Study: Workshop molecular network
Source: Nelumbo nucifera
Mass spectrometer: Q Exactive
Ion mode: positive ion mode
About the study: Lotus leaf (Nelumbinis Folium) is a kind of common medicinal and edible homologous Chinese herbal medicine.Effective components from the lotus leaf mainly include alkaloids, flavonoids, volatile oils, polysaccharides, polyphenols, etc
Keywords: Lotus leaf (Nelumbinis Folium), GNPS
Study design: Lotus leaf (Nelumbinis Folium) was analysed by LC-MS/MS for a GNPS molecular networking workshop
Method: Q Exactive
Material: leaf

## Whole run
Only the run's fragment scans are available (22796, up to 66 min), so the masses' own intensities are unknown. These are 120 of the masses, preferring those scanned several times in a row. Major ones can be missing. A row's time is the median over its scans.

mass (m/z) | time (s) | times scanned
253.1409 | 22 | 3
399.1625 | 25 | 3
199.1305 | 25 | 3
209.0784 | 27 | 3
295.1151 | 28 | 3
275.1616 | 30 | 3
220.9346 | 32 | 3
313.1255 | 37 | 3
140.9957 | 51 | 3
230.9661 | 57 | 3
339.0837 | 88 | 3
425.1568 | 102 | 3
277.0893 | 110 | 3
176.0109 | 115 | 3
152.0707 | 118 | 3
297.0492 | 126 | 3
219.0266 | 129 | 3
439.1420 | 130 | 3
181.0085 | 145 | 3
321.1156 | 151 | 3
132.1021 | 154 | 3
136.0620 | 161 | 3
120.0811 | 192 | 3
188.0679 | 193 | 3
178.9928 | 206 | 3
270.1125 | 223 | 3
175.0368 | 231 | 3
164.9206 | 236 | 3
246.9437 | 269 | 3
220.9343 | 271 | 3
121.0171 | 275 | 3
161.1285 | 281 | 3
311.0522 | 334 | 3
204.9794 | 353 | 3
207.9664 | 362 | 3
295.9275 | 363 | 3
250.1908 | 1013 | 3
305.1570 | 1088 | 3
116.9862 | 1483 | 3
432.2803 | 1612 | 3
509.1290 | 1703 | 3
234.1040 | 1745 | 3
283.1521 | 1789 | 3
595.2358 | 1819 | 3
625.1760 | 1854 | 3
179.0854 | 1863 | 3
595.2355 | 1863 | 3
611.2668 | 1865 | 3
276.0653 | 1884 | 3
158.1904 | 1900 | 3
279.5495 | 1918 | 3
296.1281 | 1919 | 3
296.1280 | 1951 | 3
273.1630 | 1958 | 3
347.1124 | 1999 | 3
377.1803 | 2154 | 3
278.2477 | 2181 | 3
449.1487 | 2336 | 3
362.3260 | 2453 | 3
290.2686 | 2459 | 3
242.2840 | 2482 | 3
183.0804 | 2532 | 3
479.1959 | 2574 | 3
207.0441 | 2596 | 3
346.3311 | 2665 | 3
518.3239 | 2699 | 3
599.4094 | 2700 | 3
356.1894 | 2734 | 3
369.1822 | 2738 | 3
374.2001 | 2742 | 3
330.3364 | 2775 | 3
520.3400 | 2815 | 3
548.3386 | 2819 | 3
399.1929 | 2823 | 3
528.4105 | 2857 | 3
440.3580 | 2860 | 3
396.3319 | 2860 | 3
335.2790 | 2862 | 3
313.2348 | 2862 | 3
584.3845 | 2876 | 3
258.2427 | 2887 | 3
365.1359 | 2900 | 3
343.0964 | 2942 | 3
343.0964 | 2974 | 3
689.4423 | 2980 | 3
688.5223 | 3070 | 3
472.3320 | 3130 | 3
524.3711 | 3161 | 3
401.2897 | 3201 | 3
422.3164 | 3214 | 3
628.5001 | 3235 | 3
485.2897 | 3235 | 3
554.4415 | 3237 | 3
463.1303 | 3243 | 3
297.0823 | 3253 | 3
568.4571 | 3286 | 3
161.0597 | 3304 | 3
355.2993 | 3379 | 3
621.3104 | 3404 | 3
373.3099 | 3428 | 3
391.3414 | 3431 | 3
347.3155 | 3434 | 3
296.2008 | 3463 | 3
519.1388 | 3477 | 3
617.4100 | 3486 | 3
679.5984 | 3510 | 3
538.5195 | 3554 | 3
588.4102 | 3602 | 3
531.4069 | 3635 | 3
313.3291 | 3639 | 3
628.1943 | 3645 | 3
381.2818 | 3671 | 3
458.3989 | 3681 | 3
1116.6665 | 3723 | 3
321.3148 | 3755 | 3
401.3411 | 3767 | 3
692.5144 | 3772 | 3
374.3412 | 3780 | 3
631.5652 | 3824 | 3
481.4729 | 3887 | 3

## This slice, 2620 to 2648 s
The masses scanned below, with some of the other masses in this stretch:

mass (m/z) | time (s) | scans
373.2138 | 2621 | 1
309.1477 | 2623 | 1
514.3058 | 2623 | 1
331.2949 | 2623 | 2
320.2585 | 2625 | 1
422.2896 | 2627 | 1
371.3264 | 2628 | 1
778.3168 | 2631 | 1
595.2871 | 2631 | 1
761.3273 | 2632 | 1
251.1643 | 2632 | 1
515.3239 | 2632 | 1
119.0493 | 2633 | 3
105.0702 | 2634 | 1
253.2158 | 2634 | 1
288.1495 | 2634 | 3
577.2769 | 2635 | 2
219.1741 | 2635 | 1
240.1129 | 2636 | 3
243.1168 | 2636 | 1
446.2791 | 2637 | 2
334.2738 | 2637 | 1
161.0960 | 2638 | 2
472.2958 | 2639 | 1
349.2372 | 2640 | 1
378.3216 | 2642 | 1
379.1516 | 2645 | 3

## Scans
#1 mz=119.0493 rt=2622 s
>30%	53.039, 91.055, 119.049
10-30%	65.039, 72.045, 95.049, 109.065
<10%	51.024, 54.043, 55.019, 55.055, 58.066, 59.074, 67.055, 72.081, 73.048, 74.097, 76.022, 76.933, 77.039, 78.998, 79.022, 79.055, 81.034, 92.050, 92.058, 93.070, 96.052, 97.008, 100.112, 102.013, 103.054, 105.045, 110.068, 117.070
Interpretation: Composition C8H7O+; not identified further. May be an in-source fragment. (p = 0.96).
Peak assignments:
- m/z 53.039 C4H5+
- m/z 65.039 C5H5+
- m/z 91.055 C7H7+
- m/z 119.049 precursor

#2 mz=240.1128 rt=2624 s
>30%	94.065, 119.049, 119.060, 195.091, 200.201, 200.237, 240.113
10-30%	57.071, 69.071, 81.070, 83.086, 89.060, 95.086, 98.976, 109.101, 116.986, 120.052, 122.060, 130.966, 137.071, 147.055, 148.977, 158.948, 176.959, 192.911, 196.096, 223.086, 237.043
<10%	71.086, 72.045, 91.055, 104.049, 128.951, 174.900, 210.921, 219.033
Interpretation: Likely formula C14H13N3O ([M+H]+, ion C14H14N3O+). (p = 0.91).
Peak assignments:
- m/z 57.071 C4H9+
- m/z 69.071 C5H9+
- m/z 72.045 C3H6NO+
- m/z 81.070 C6H9+
- m/z 91.055 C7H7+
- m/z 94.065 C6H8N+
- m/z 104.049 C7H6N+
- m/z 119.049 C8H7O+
- m/z 119.060 C7H7N2+
- m/z 122.060 C7H8NO+
- m/z 137.071 C7H9N2O+
- m/z 147.055 C8H7N2O+
- m/z 195.091 C13H11N2+
- m/z 240.113 precursor

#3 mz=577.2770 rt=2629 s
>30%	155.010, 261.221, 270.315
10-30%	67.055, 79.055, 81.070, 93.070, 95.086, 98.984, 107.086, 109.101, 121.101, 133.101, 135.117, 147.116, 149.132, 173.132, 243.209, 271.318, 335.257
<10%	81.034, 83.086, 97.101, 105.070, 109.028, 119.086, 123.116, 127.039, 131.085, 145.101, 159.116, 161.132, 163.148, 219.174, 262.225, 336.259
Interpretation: Ion formula probably C27H46O11P+. (p = 0.78).
Peak assignments:
- m/z 67.055 C5H7+
- m/z 79.055 C6H7+
- m/z 81.034 C5H5O+
- m/z 81.070 C6H9+
- m/z 83.086 C6H11+
- m/z 93.070 C7H9+
- m/z 95.086 C7H11+
- m/z 97.101 C7H13+
- m/z 98.984 H4O4P+
- m/z 105.070 C8H9+
- m/z 107.086 C8H11+
- m/z 109.028 C6H5O2+
- m/z 109.101 C8H13+
- m/z 119.086 C9H11+
- m/z 121.101 C9H13+
- m/z 123.116 C9H15+
- m/z 127.039 C6H7O3+
- m/z 131.085 C10H11+
- m/z 133.101 C10H13+
- m/z 135.117 C10H15+
- m/z 145.101 C11H13+
- m/z 147.116 C11H15+
- m/z 149.132 C11H17+
- m/z 155.010 C3H8O5P+
- m/z 159.116 C12H15+
- m/z 161.132 C12H17+
- m/z 163.148 C12H19+
- m/z 173.132 C13H17+
- m/z 219.174 C15H23O+
- m/z 261.221 C18H29O+
- m/z 335.257 C21H35O3+

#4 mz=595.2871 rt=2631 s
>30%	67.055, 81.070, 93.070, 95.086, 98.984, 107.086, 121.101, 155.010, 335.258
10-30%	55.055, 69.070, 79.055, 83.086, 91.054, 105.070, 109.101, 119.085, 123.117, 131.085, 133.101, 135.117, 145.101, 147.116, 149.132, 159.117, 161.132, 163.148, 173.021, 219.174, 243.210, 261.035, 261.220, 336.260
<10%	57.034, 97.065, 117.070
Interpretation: A weak lead: LPI 18:3, C27H47O12P, [M+H]+. (p = 0.63).
Peak assignments:
- m/z 55.055 C4H7+
- m/z 57.034 C3H5O+
- m/z 67.055 C5H7+
- m/z 69.070 C5H9+
- m/z 79.055 C6H7+
- m/z 81.070 C6H9+
- m/z 83.086 C6H11+
- m/z 91.054 C7H7+
- m/z 93.070 C7H9+
- m/z 95.086 C7H11+
- m/z 97.065 C6H9O+
- m/z 98.984 H4O4P+
- m/z 105.070 C8H9+
- m/z 107.086 C8H11+
- m/z 109.101 C8H13+
- m/z 117.070 C9H9+
- m/z 119.085 C9H11+
- m/z 121.101 C9H13+
- m/z 123.117 C9H15+
- m/z 131.085 C10H11+
- m/z 133.101 C10H13+
- m/z 135.117 C10H15+
- m/z 145.101 C11H13+
- m/z 149.132 C11H17+
- m/z 155.010 C3H8O5P+
- m/z 159.117 C12H15+
- m/z 161.132 C12H17+
- m/z 163.148 C12H19+
- m/z 173.021 C3H10O6P+
- m/z 219.174 C15H23O+
- m/z 335.258 C21H35O3+

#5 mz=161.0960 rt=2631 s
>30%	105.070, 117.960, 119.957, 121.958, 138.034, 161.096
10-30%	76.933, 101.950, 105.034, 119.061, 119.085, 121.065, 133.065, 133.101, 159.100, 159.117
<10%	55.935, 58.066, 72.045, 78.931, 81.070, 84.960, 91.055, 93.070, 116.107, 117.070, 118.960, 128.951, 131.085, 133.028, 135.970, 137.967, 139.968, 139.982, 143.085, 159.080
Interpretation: Ion formula probably C11H13O+. This spectrum alone may not be enough to confirm it.

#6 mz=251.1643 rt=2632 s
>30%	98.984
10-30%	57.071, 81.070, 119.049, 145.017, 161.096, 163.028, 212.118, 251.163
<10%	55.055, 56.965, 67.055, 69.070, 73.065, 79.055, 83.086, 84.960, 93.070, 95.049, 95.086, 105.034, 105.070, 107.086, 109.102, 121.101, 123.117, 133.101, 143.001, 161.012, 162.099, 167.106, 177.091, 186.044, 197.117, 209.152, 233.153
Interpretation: Likely formula C15H22O3 ([M+H]+, ion C15H23O3+). Some main peaks are unassigned, so the spectrum may be mixed.

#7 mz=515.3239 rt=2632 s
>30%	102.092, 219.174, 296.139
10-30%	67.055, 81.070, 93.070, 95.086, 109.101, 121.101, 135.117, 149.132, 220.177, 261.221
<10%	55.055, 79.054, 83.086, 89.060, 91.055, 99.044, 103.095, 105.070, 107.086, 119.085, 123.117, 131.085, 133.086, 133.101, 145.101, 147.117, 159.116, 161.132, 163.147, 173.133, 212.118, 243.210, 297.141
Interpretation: Fragments with one fitting formula: 173.133 C13H17+, 161.132 C12H17+, 149.132 C11H17+, 147.117 C11H15+, 145.101 C11H13+, 135.117 C10H15+, 133.101 C10H13+, 123.117 C9H15+, 121.101 C9H13+, 119.085 C9H11+, 109.101 C8H13+, 107.086 C8H11+, 105.070 C8H9+, 102.092 C5H12NO+, 95.086 C7H11+, 93.070 C7H9+, 91.055 C7H7+, 89.060 C4H9O2+, 83.086 C6H11+, 81.070 C6H9+. No confident formula. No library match.

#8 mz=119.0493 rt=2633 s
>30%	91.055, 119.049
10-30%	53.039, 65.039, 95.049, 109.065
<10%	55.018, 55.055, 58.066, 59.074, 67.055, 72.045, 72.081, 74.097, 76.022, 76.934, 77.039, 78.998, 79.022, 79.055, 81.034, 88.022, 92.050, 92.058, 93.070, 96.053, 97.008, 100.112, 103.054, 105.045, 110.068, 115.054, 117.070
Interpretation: Composition C8H7O+; not identified further. (p = 1.00).
Peak assignments:
- m/z 53.039 C4H5+
- m/z 65.039 C5H5+
- m/z 91.055 C7H7+
- m/z 119.049 precursor

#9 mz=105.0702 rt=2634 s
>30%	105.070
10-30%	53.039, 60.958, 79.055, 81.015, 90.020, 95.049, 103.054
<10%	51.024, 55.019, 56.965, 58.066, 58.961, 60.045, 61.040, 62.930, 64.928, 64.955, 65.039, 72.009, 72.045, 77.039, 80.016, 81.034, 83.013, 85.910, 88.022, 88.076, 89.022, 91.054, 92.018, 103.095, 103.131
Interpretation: Composition C8H9+; not identified further.

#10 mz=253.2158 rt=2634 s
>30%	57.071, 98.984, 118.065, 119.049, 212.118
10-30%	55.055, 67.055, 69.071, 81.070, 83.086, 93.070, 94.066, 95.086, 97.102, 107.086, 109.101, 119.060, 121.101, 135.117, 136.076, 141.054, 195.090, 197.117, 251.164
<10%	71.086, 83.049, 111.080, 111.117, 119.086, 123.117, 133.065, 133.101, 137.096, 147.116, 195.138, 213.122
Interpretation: Likely formula C16H28O2 ([M+H]+, ion C16H29O2+).

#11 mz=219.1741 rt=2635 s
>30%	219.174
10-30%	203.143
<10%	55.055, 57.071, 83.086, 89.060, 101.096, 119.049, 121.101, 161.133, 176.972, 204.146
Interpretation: Composition C15H23O+; not identified further. (p = 1.00).
Peak assignments:
- m/z 55.055 C4H7+
- m/z 57.071 C4H9+
- m/z 83.086 C6H11+
- m/z 101.096 C6H13O+
- m/z 119.049 C8H7O+
- m/z 121.101 C9H13+
- m/z 161.133 C12H17+
- m/z 203.143 C14H19O+
- m/z 219.174 precursor

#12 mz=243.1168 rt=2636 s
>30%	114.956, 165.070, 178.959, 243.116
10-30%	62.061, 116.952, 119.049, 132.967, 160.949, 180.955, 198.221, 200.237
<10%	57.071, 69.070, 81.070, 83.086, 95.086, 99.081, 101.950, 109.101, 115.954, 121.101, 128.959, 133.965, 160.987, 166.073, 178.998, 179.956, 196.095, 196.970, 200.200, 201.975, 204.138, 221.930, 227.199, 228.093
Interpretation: Ion formula probably C19H15+. This spectrum alone may not be enough to confirm it. Some main peaks are unassigned, so the spectrum may be mixed.

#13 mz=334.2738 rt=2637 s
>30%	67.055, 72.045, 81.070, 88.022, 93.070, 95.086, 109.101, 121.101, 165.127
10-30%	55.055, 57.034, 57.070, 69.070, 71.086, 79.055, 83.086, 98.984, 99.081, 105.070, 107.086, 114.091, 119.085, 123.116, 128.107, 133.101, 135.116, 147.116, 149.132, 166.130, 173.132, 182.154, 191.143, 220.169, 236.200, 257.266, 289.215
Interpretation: Composition C21H36NO2+; not identified further. (p = 0.97).
Peak assignments:
- m/z 55.055 C4H7+
- m/z 57.034 C3H5O+
- m/z 57.070 C4H9+
- m/z 67.055 C5H7+
- m/z 69.070 C5H9+
- m/z 71.086 C5H11+
- m/z 72.045 C3H6NO+
- m/z 79.055 C6H7+
- m/z 81.070 C6H9+
- m/z 83.086 C6H11+
- m/z 93.070 C7H9+
- m/z 95.086 C7H11+
- m/z 99.081 C6H11O+
- m/z 105.070 C8H9+
- m/z 107.086 C8H11+
- m/z 109.101 C8H13+
- m/z 114.091 C6H12NO+
- m/z 119.085 C9H11+
- m/z 121.101 C9H13+
- m/z 123.116 C9H15+
- m/z 128.107 C7H14NO+
- m/z 133.101 C10H13+
- m/z 135.116 C10H15+
- m/z 147.116 C11H15+
- m/z 149.132 C11H17+
- m/z 165.127 C11H17O+
- m/z 173.132 C13H17+
- m/z 182.154 C11H20NO+
- m/z 191.143 C13H19O+
- m/z 220.169 C14H22NO+
- m/z 236.200 C15H26NO+

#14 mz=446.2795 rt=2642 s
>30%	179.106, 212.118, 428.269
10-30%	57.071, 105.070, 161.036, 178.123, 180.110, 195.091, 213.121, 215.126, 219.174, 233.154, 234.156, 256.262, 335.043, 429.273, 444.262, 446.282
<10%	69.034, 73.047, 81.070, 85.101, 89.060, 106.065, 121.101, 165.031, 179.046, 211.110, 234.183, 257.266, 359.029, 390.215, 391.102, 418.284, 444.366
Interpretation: Losses from the precursor: H2O to 428.269. Fragments with one fitting formula: 121.101 C9H13+, 106.065 C7H8N+, 105.070 C8H9+, 89.060 C4H9O2+, 85.101 C6H13+, 81.070 C6H9+, 69.034 C4H5O+. No confident formula. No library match.

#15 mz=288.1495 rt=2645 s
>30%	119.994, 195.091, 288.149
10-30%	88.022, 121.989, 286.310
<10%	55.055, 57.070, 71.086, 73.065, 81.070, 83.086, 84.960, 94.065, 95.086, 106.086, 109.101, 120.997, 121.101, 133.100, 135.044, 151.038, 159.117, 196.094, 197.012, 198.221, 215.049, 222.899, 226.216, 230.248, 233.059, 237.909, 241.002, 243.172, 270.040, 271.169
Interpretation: Likely formula C19H17N3 ([M+H]+, ion C19H18N3+). Some main peaks are unassigned, so the spectrum may be mixed.

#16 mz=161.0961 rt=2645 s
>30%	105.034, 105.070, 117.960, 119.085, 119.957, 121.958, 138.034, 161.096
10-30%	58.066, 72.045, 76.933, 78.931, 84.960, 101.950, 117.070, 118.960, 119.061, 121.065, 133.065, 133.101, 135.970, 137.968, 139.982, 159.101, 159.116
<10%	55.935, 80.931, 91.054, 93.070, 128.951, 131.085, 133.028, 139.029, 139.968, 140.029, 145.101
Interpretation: Ion formula probably C11H13O+. May be an in-source fragment. Some main peaks are unassigned, so the spectrum may be mixed.

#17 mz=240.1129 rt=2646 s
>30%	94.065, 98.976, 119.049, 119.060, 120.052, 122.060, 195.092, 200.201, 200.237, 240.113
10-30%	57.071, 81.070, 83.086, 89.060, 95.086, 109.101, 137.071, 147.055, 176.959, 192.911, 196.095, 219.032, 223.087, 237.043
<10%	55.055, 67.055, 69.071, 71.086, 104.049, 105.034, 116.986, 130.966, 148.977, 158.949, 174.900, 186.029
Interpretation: Composition C14H14N3O+; not identified further. (p = 0.99).
Peak assignments:
- m/z 55.055 C4H7+
- m/z 57.071 C4H9+
- m/z 67.055 C5H7+
- m/z 69.071 C5H9+
- m/z 81.070 C6H9+
- m/z 94.065 C6H8N+
- m/z 104.049 C7H6N+
- m/z 105.034 C7H5O+
- m/z 119.049 C8H7O+
- m/z 119.060 C7H7N2+
- m/z 122.060 C7H8NO+
- m/z 137.071 C7H9N2O+
- m/z 147.055 C8H7N2O+
- m/z 195.092 C13H11N2+
- m/z 223.087 C14H11N2O+
- m/z 240.113 precursor

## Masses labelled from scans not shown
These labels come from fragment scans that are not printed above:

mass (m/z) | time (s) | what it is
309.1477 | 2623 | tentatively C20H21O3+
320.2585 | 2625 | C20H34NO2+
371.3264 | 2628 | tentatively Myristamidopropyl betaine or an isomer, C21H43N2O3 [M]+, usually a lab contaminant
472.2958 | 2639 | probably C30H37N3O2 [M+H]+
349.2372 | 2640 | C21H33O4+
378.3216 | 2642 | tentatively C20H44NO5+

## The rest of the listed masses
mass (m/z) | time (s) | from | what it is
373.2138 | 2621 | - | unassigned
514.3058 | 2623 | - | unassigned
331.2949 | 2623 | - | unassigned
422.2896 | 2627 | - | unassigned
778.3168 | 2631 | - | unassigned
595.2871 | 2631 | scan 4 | tentatively LPI 18:3, C27H47O12P [M+H]+
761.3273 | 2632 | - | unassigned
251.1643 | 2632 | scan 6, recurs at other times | probably C15H22O3 [M+H]+ (the spectrum may be mixed) (perhaps background, or a peak's tail)
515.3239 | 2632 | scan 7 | unassigned
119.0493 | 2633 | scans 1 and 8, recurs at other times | probably C8H7O+ (perhaps background, or a peak's tail)
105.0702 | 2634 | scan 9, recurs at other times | probably C8H9+ (perhaps background, or a peak's tail)
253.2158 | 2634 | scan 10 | probably C16H28O2 [M+H]+
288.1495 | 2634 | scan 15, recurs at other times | probably C19H17N3 [M+H]+ (the spectrum may be mixed) (perhaps background, or a peak's tail)
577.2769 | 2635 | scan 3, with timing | probably [M+H-H2O]+ of the molecule that gives 595.2871 (tentatively LPI 18:3)
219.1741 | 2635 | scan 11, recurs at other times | C15H23O+ (perhaps background, or a peak's tail)
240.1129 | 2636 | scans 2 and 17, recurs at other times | probably C14H13N3O [M+H]+ (perhaps background, or a peak's tail)
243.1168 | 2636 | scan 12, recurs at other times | tentatively C19H15+ (the spectrum may be mixed) (perhaps background, or a peak's tail)
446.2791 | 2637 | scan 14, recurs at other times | unassigned (perhaps background, or a peak's tail)
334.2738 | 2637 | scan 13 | C21H36NO2+
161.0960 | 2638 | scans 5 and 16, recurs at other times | tentatively C11H13O+ (perhaps background, or a peak's tail)
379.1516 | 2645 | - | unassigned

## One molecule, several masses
- At 2631 s, 2 masses probably come from one molecule, tentatively LPI 18:3 (C27H47O12P): 595.2871 [M+H]+ and 577.2769 [M+H-H2O]+.